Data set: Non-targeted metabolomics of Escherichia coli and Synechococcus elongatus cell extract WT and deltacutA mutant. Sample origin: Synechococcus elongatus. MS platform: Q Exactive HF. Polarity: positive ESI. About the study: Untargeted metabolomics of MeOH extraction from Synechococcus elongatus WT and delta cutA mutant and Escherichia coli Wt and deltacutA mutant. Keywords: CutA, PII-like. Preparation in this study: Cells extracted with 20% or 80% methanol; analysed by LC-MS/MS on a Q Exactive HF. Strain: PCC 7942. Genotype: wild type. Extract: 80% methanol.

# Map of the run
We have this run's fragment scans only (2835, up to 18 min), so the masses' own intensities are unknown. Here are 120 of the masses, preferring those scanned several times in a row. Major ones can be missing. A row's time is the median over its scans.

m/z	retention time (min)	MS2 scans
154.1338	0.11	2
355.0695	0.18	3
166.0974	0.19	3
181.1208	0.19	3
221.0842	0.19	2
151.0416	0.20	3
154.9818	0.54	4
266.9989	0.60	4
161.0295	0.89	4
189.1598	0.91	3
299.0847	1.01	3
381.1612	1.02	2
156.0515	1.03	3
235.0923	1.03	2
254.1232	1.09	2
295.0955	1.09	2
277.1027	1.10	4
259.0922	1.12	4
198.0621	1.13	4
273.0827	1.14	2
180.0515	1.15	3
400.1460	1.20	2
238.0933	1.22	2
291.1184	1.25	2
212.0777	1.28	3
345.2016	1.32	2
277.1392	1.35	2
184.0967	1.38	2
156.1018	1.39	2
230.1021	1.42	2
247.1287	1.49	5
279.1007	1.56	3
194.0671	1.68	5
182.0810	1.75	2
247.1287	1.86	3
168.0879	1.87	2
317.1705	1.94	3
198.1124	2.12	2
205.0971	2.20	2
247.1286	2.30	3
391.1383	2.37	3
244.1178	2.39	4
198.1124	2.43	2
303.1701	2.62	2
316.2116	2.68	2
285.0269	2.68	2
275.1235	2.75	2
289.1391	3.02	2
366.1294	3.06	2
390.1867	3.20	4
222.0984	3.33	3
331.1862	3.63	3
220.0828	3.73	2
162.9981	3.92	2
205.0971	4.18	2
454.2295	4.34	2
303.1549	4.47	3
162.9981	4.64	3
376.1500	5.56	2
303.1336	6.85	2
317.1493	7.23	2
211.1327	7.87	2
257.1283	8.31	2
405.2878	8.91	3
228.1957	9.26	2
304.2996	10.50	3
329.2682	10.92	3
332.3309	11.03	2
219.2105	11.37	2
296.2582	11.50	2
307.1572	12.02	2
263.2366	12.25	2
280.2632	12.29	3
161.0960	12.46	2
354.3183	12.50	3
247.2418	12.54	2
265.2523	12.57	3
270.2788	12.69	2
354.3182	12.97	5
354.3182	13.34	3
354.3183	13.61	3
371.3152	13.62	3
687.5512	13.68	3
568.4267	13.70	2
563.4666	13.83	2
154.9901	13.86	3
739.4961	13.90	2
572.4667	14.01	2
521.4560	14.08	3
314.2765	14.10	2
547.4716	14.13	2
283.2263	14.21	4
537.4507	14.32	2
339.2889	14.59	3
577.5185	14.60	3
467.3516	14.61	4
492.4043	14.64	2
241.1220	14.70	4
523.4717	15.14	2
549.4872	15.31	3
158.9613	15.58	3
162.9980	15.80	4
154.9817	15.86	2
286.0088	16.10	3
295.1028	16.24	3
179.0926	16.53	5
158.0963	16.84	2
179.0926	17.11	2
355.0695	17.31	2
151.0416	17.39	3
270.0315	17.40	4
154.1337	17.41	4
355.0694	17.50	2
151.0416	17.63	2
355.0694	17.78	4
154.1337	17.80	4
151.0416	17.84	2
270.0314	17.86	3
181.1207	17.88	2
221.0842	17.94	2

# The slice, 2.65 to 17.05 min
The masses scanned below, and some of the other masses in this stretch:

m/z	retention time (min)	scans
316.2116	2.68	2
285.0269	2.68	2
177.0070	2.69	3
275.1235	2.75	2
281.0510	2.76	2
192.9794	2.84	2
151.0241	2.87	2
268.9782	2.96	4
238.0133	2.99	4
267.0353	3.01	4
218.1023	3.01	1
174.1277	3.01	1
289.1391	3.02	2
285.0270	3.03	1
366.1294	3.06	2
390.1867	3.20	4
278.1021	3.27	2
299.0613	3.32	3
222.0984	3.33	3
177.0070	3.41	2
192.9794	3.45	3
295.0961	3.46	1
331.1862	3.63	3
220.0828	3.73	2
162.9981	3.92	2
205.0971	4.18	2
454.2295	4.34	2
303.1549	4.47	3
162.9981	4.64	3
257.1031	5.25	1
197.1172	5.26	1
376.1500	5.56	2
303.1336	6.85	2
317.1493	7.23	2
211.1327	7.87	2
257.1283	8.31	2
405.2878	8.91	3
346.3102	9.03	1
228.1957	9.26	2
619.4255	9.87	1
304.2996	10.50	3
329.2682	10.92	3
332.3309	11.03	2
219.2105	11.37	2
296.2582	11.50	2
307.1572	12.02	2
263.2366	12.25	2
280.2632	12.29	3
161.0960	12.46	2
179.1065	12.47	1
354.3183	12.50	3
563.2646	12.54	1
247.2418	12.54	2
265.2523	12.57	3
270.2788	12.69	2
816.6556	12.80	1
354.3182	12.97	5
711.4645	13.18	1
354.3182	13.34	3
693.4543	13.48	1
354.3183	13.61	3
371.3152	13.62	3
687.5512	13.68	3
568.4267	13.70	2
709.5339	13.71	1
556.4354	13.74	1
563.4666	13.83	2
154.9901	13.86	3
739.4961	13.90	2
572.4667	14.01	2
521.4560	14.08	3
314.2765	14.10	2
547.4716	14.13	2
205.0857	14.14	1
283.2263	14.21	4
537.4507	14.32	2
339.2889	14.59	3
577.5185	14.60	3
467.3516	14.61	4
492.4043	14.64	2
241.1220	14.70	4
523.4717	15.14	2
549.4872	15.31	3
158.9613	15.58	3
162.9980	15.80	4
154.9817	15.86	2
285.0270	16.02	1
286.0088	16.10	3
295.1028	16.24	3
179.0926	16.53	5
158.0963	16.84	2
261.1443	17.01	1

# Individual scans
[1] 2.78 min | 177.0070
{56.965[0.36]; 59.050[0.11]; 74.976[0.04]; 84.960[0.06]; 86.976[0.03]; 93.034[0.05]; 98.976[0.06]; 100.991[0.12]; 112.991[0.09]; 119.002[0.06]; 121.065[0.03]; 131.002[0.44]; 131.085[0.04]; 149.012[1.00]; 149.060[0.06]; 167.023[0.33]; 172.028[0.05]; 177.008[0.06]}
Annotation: Likely calcium adduct ion: CaC4H9O5+. (p = 0.97)

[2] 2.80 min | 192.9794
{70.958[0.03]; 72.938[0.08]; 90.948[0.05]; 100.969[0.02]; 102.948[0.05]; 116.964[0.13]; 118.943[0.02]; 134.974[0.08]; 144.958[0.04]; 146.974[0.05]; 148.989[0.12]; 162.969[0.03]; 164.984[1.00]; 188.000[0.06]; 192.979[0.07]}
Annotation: Reads as inorganic or metal-containing ion. (p = 0.80)

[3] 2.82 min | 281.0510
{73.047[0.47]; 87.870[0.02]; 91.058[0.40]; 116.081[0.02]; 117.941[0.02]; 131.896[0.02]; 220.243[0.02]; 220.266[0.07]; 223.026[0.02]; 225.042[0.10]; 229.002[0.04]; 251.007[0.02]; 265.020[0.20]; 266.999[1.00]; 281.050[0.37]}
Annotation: Reads as siloxane background ion. (p = 0.95)

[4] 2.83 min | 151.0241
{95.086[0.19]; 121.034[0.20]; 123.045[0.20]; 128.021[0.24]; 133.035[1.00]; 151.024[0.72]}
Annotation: Formula: undetermined. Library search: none.

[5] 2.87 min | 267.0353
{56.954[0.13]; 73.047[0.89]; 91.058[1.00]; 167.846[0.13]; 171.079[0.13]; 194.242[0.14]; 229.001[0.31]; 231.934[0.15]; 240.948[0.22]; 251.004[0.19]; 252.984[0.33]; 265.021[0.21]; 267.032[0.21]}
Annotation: Reads as siloxane background ion. This scan alone may not settle the call. (p = 0.93)

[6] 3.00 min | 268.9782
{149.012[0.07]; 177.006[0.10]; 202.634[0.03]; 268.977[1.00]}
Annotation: Reads as inorganic or metal-containing ion. This scan alone may not settle the call. (p = 0.78)

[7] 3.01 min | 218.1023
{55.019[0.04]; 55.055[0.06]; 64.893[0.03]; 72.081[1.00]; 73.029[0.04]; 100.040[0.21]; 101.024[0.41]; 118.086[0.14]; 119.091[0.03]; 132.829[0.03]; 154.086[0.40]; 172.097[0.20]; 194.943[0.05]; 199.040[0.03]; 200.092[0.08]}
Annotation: Likely 2-(3-carboxypropanoylamino)-3-methylbutanoic acid, CC(C)C(NC(=O)CCC(=O)O)C(=O)O (C9H15NO5, [M+H]+). (p = 0.73).
Ranked candidates for C9H15NO5 [M+H]+:
  2-(3-carboxypropanoylamino)-3-methylbutanoic acid, CC(C)C(NC(=O)CCC(=O)O)C(=O)O, p=0.73
  not listed, p=0.27
Fragment ions:
  55.019: C3H3O+
  55.055: C4H7+
  72.081: C4H10N+ valine immonium
  73.029: C3H5O2+
  100.040: C4H6NO2+
  101.024: C4H5O3+
  118.086: C5H12NO2+
  154.086: C8H12NO2+ loss of CH2O2 + H2O
  172.097: C8H14NO3+ loss of CH2O2
  200.092: C9H14NO4+ loss of H2O

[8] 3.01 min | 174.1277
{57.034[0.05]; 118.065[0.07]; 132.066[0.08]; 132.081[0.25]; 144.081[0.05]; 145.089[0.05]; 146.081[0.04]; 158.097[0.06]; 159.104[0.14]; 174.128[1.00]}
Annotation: Likely 2,2,4-Trimethyl-1,2-dihydroquinoline, CC1=CC(C)(C)Nc2ccccc21 (C12H15N, [M+H]+). (p = 0.82).
Ranked candidates for C12H15N [M+H]+:
  2,2,4-Trimethyl-1,2-dihydroquinoline, CC1=CC(C)(C)Nc2ccccc21, p=0.82
  not listed, p=0.18
Fragment ions:
  118.065: C8H8N+ loss of C4H8
  132.081: C9H10N+ loss of C3H6
  144.081: C10H10N+ loss of C2H6
  145.089: C10H11N+•
  158.097: C11H12N+ loss of CH4
  159.104: C11H13N+•
  174.128: C12H16N+ (precursor)

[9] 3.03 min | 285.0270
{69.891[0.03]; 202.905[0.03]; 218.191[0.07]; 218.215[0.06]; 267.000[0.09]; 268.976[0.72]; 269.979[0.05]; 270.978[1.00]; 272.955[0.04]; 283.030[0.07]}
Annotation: Reads as inorganic or metal-containing ion. (p = 0.80)

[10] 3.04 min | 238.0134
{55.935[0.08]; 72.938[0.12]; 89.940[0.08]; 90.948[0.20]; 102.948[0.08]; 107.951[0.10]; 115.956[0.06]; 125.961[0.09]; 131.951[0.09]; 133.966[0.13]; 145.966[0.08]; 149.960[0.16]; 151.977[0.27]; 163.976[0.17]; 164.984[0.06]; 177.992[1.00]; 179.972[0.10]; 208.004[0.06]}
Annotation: Reads as inorganic or metal-containing ion. (p = 0.80)

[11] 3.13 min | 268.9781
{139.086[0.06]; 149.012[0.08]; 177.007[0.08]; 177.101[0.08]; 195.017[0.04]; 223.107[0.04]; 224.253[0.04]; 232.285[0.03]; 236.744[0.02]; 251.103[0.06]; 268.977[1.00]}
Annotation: Reads as inorganic or metal-containing ion. This scan alone may not settle the call. (p = 0.78)

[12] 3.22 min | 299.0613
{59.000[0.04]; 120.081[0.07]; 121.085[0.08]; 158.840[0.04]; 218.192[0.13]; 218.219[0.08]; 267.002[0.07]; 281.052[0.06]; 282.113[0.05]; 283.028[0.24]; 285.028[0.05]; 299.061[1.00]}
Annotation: Reads as metal adduct ion. This scan alone may not settle the call. (p = 0.73)

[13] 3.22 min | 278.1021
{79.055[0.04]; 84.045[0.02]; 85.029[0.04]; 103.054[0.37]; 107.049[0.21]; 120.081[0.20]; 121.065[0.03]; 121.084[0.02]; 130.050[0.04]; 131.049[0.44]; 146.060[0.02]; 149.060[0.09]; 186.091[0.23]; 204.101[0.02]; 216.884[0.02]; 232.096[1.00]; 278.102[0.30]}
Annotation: C14H16NO5+; most likely C14H15NO5 as [M+H]+. No structure assigned. (p = 0.86).
Ranked candidates:
  O=C(O)C1CCC(=O)N1C(Cc1ccccc1)C(=O)O as [M+H]+ (in silico), p=0.17
  2-[[(1R)-1-carboxy-2-phenylethyl]amino]pentanedioic acid, O=C(O)CCC(NC(Cc1ccccc1)C(=O)O)C(=O)O as [M+H-H2O]+, p=0.07
  O=C(O)C1CC(=O)N(C(Cc2ccccc2)C(=O)O)C1 as [M+H]+, p=0.05
  CC(=CC(=O)O)C(=O)NC(Cc1ccccc1)C(=O)O as [M+H]+, p=0.04
  not listed, p=0.67
Fragment ions:
  103.054: C8H7+
  107.049: C7H7O+
  120.081: C8H10N+
  131.049: C9H7O+
  149.060: C9H9O2+
  186.091: C12H12NO+ loss of C2H4O4
  232.096: C13H14NO3+ loss of CH2O2
  278.102: C14H16NO5+ (precursor)

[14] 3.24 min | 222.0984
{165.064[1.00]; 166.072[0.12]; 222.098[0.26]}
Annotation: Tentatively Isosepiapterin, CCC(=O)C1=Nc2c([nH]c(N)nc2=O)NC1 (C9H11N5O2, [M+H]+). (p = 0.54).
Ranked candidates:
  Isosepiapterin, CCC(=O)C1=Nc2c([nH]c(N)nc2=O)NC1 as [M+H]+, p=0.54
  Dihydrobiopterin, CC(O)C(O)C1=Nc2c([nH]c(N)nc2=O)NC1 as [M+H-H2O]+, p=0.03
  not listed, p=0.43
Fragment ions:
  165.064: C6H7N5O+•
  166.072: C6H8N5O+ loss of C3H4O
  222.098: C9H12N5O2+ (precursor)

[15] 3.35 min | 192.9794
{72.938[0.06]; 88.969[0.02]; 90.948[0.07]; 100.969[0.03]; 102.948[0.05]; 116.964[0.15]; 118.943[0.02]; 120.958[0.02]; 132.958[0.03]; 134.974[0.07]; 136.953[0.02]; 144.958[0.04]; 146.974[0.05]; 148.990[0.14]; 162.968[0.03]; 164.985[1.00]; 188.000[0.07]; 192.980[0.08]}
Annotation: Reads as inorganic or metal-containing ion. (p = 0.80)

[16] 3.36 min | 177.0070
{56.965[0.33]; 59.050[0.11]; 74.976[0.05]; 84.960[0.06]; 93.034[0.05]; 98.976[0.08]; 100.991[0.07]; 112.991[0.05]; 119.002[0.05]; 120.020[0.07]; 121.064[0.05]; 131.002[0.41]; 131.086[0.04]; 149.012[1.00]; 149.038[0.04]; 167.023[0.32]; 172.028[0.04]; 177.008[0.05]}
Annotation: Likely calcium adduct ion: CaC4H9O5+. (p = 0.97)

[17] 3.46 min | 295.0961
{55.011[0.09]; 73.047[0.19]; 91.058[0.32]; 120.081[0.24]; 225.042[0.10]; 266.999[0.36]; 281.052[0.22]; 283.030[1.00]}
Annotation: Reads as siloxane background ion. (p = 0.95)

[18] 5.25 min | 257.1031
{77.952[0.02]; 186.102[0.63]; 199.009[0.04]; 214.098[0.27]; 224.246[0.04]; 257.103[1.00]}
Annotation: C13H13N4O2+; most likely C13H12N4O2 as [M+H]+. No structure assigned. (p = 0.88). Class: Pteridines and derivatives.
Ranked candidates for C13H12N4O2 [M+H]+:
  Lumiflavin, Cc1cc2nc3c(O)nc(=O)nc-3n(C)c2cc1C, p=0.28
  not listed, p=0.72
Fragment ions:
  186.102: C11H12N3+ loss of C2HNO2
  214.098: C12H12N3O+ loss of HNCO
  257.103: C13H13N4O2+ (precursor)

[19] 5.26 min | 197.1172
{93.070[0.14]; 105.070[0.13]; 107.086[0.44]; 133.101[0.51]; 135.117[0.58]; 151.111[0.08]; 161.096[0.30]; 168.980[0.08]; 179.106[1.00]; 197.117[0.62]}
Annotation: [M+H]+ of C11H16O3; probably Loliolide, CC1(C)CC(O)CC2(C)OC(=O)C=C12 or a near isomer. (p = 0.80).
Ranked candidates for C11H16O3 [M+H]+:
  Loliolide, CC1(C)CC(O)CC2(C)OC(=O)C=C12, p=0.42
  not listed, p=0.58
Fragment ions:
  93.070: C7H9+
  105.070: C8H9+ loss of C3H8O3
  107.086: C8H11+ loss of C3H6O3
  133.101: C10H13+ loss of CH2O2 + H2O
  135.117: C10H15+ loss of CH2O3
  161.096: C11H13O+ loss of 2 H2O
  179.106: C11H15O2+ loss of H2O
  197.117: C11H17O3+ (precursor)

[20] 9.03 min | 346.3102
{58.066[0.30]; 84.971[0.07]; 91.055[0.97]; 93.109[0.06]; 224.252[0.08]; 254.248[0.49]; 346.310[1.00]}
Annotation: [M]+ of C23H40NO; a weak lead is CC(=O)CCCCCCCCCCCC[N+](C)(C)Cc1ccccc1 or something close to it. (p = 0.62).
Fragment ions:
  58.066: C3H8N+
  91.055: C7H7+
  254.248: C16H32NO+ loss of C7H8
  346.310: C23H40NO+ (precursor)

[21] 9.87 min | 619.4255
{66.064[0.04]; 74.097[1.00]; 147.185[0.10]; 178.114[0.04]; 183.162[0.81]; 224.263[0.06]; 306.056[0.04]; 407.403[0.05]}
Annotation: Fragments with one fitting formula: 74.097 C4H12N+. Ranked ion formulas (unconfirmed): C42H55N2O2+, score 0.53. If right, neutral C42H54N2O2, [M+H]+. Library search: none.

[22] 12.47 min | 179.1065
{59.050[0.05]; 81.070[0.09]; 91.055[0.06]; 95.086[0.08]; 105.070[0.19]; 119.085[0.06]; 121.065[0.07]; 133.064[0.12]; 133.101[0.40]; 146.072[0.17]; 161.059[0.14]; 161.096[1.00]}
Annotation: C11H15O2+; most likely C11H14O2 as [M+H]+. No structure assigned. (p = 0.75).
Fragment ions:
  59.050: C3H7O+
  81.070: C6H9+ loss of C5H6O2
  91.055: C7H7+ loss of C4H8O2
  95.086: C7H11+ loss of C4H4O2
  105.070: C8H9+ loss of C3H6O2
  119.085: C9H11+ loss of C2H4O2
  121.065: C8H9O+ loss of C3H6O
  133.064: C9H9O+ loss of C2H6O
  133.101: C10H13+ loss of CH2O2
  146.072: C10H10O+•
  161.096: C11H13O+ loss of H2O

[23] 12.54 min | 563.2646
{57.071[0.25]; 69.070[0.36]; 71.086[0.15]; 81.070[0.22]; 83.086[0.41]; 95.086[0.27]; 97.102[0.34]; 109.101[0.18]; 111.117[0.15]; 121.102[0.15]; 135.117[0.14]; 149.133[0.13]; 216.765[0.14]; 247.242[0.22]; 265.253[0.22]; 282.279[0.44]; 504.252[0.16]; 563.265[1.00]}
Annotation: Fragments with one fitting formula: 149.133 C11H17+, 135.117 C10H15+, 121.102 C9H13+, 111.117 C8H15+, 109.101 C8H13+, 97.102 C7H13+, 95.086 C7H11+, 83.086 C6H11+, 81.070 C6H9+, 69.070 C5H9+. Ranked ion formulas (unconfirmed): C34H35N4O4+, score 0.11. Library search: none.

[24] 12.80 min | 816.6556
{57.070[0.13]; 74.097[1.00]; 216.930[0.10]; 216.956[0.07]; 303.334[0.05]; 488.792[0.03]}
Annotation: Fragments with one fitting formula: 74.097 C4H12N+, 57.070 C4H9+. Formula: undetermined. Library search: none.

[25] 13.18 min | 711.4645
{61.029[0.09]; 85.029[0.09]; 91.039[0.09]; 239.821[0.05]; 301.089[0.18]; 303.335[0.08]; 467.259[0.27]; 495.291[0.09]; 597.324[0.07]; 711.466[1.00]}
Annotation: Fragments with one fitting formula: 91.039 C3H7O3+, 85.029 C4H5O2+. Formula: undetermined. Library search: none.

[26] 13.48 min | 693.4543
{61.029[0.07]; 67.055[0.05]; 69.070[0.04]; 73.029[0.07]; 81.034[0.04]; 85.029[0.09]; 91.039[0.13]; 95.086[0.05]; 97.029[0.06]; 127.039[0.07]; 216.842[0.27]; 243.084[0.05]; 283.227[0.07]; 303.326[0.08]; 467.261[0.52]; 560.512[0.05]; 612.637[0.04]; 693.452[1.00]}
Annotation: Fragments with one fitting formula: 127.039 C6H7O3+, 97.029 C5H5O2+, 95.086 C7H11+, 91.039 C3H7O3+, 85.029 C4H5O2+, 81.034 C5H5O+, 73.029 C3H5O2+, 69.070 C5H9+. Formula: undetermined. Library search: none.

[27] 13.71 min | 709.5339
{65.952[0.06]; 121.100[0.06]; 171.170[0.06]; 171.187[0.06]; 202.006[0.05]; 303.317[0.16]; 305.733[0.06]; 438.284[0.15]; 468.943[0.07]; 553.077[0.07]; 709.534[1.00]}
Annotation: Tentative composition C38H74N2NaO8+. Another ion of the same compound would help confirm this.

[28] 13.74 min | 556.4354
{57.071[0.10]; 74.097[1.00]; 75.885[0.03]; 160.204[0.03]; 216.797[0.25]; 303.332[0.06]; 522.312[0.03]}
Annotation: Fragments with one fitting formula: 74.097 C4H12N+. Ranked ion formulas (unconfirmed): C35H58NO4+, score 0.41. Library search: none.

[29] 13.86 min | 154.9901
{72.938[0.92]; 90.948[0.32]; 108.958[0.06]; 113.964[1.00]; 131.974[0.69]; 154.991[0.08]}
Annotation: Reads as inorganic or metal-containing ion. (p = 0.80)

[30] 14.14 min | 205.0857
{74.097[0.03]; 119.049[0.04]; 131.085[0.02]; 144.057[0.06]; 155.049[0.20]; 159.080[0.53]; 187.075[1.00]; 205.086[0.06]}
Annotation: C12H13O3+; most likely C12H12O3 as [M+H]+. No structure assigned. (p = 0.83).
Ranked candidates for C12H12O3 [M+H]+:
  3-butylidene-7-hydroxyphthalide, CCCC=C1OC(=O)c2c(O)cccc21, p=0.07
  3-butylidene-4-hydroxy-2-benzofuran-1-one, CCCC=C1OC(=O)c2cccc(O)c21, p=0.05
  not listed, p=0.88
Fragment ions:
  119.049: C8H7O+ loss of C4H6O2
  155.049: C11H7O+
  159.080: C11H11O+ loss of CH2O2
  187.075: C12H11O2+ loss of H2O
  205.086: C12H13O3+ (precursor)

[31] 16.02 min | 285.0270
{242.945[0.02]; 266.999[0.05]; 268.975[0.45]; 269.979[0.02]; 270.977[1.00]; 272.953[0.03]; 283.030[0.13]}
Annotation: Reads as inorganic or metal-containing ion. (p = 0.80)

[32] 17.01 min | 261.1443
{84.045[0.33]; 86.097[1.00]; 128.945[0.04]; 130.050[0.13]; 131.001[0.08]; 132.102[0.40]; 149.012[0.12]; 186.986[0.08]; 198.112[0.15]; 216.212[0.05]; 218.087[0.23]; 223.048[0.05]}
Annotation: [M+H]+ of C11H20N2O5; a weak lead is gamma-Glutamylleucine, CC(C)CC(NC(=O)CCC(N)C(=O)O)C(=O)O or something close to it. (p = 0.55).
Fragment ions:
  84.045: C4H6NO+
  86.097: C5H12N+
  130.050: C5H8NO3+
  132.102: C6H14NO2+

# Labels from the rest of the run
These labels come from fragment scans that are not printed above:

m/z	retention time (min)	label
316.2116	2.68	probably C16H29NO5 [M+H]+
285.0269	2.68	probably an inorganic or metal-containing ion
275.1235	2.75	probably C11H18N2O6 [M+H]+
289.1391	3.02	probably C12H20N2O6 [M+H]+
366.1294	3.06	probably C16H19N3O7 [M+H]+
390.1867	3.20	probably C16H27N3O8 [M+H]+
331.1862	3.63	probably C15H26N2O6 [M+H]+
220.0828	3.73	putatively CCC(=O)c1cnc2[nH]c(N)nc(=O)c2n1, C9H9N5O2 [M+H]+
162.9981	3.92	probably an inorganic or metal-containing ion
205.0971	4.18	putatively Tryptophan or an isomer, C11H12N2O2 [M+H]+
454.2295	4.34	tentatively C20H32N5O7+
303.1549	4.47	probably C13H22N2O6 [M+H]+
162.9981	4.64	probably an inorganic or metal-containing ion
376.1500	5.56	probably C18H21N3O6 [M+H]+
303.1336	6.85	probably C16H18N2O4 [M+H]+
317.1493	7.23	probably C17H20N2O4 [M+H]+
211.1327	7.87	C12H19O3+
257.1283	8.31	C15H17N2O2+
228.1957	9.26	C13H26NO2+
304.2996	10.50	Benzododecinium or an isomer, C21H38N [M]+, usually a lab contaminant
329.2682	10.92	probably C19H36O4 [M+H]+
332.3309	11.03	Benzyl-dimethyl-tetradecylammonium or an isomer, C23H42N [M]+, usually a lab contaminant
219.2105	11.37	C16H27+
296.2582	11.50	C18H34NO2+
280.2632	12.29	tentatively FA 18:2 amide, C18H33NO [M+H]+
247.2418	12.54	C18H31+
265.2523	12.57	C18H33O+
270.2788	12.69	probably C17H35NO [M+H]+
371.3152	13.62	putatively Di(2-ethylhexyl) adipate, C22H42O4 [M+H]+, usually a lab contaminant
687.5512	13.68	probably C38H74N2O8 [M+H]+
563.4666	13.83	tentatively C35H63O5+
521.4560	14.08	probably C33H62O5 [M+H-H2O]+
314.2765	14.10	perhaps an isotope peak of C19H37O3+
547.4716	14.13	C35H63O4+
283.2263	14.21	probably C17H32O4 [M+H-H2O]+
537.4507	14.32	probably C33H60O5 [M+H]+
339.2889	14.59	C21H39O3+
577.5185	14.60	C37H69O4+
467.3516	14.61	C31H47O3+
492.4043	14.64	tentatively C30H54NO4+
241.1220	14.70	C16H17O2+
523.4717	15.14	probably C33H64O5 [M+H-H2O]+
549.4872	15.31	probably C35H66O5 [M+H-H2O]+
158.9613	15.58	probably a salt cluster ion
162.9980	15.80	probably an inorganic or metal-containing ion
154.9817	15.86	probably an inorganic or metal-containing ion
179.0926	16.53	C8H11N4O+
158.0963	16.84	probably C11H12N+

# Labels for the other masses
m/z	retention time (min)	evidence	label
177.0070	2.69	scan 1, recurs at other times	probably a calcium adduct ion (perhaps background, or a peak's tail)
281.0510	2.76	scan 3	probably a siloxane background ion
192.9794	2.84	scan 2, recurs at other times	probably an inorganic or metal-containing ion (perhaps background, or a peak's tail)
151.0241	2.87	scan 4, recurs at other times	unknown (perhaps background, or a peak's tail)
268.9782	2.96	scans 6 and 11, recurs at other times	probably an inorganic or metal-containing ion (perhaps background, or a peak's tail)
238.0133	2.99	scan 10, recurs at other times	probably an inorganic or metal-containing ion (perhaps background, or a peak's tail)
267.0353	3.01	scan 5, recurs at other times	probably a siloxane background ion (perhaps background, or a peak's tail)
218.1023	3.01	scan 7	likely 2-(3-carboxypropanoylamino)-3-methylbutanoic acid, C9H15NO5 [M+H]+
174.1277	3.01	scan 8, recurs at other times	likely 2,2,4-Trimethyl-1,2-dihydroquinoline, C12H15N [M+H]+, usually a lab contaminant (perhaps background, or a peak's tail)
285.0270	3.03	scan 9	probably an inorganic or metal-containing ion
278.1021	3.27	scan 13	probably C14H15NO5 [M+H]+
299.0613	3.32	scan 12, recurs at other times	probably a metal adduct ion (perhaps background, or a peak's tail)
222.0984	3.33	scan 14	tentatively Isosepiapterin, C9H11N5O2 [M+H]+
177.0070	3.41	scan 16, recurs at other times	probably a calcium adduct ion (perhaps background, or a peak's tail)
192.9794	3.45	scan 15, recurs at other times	probably an inorganic or metal-containing ion (perhaps background, or a peak's tail)
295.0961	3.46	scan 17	probably a siloxane background ion
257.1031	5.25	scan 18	probably C13H12N4O2 [M+H]+
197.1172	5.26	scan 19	likely Loliolide or an isomer, C11H16O3 [M+H]+
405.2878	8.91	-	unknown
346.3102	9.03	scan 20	tentatively CC(=O)CCCCCCCCCCCC[N+](C)(C)Cc1ccccc1 or an isomer, C23H40NO [M]+, usually a lab contaminant
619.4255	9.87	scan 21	unknown
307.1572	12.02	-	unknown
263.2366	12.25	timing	probably [M+H-NH3]+ of the molecule that gives 280.2632 (tentatively FA 18:2 amide)
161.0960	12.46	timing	probably [M+H-H2O]+ of the molecule that gives 179.1065 (C11H14O2)
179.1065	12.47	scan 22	probably C11H14O2 [M+H]+
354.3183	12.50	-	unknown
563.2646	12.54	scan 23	unknown
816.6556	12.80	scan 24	unknown
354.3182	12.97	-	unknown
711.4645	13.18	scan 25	unknown
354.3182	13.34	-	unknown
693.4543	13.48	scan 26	unknown
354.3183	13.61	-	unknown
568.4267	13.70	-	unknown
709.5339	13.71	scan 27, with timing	probably [M+Na]+ of the molecule that gives 687.5512 (C38H74N2O8)
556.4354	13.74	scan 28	unknown
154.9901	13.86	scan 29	probably an inorganic or metal-containing ion
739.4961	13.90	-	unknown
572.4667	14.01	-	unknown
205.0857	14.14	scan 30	probably C12H12O3 [M+H]+
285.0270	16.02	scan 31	probably an inorganic or metal-containing ion
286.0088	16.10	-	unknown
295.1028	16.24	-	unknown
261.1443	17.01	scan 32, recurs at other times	tentatively gamma-Glutamylleucine or an isomer, C11H20N2O5 [M+H]+ (perhaps background, or a peak's tail)

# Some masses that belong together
- At 12.29 min, 2 masses probably come from one molecule, tentatively FA 18:2 amide (C18H33NO): 280.2632 [M+H]+ and 263.2366 [M+H-NH3]+.
- At 12.47 min, 2 masses probably come from one molecule, C11H14O2: 179.1065 [M+H]+ and 161.0960 [M+H-H2O]+.
- At 13.68 min, 2 masses probably come from one molecule, C38H74N2O8: 687.5512 [M+H]+ and 709.5339 [M+Na]+.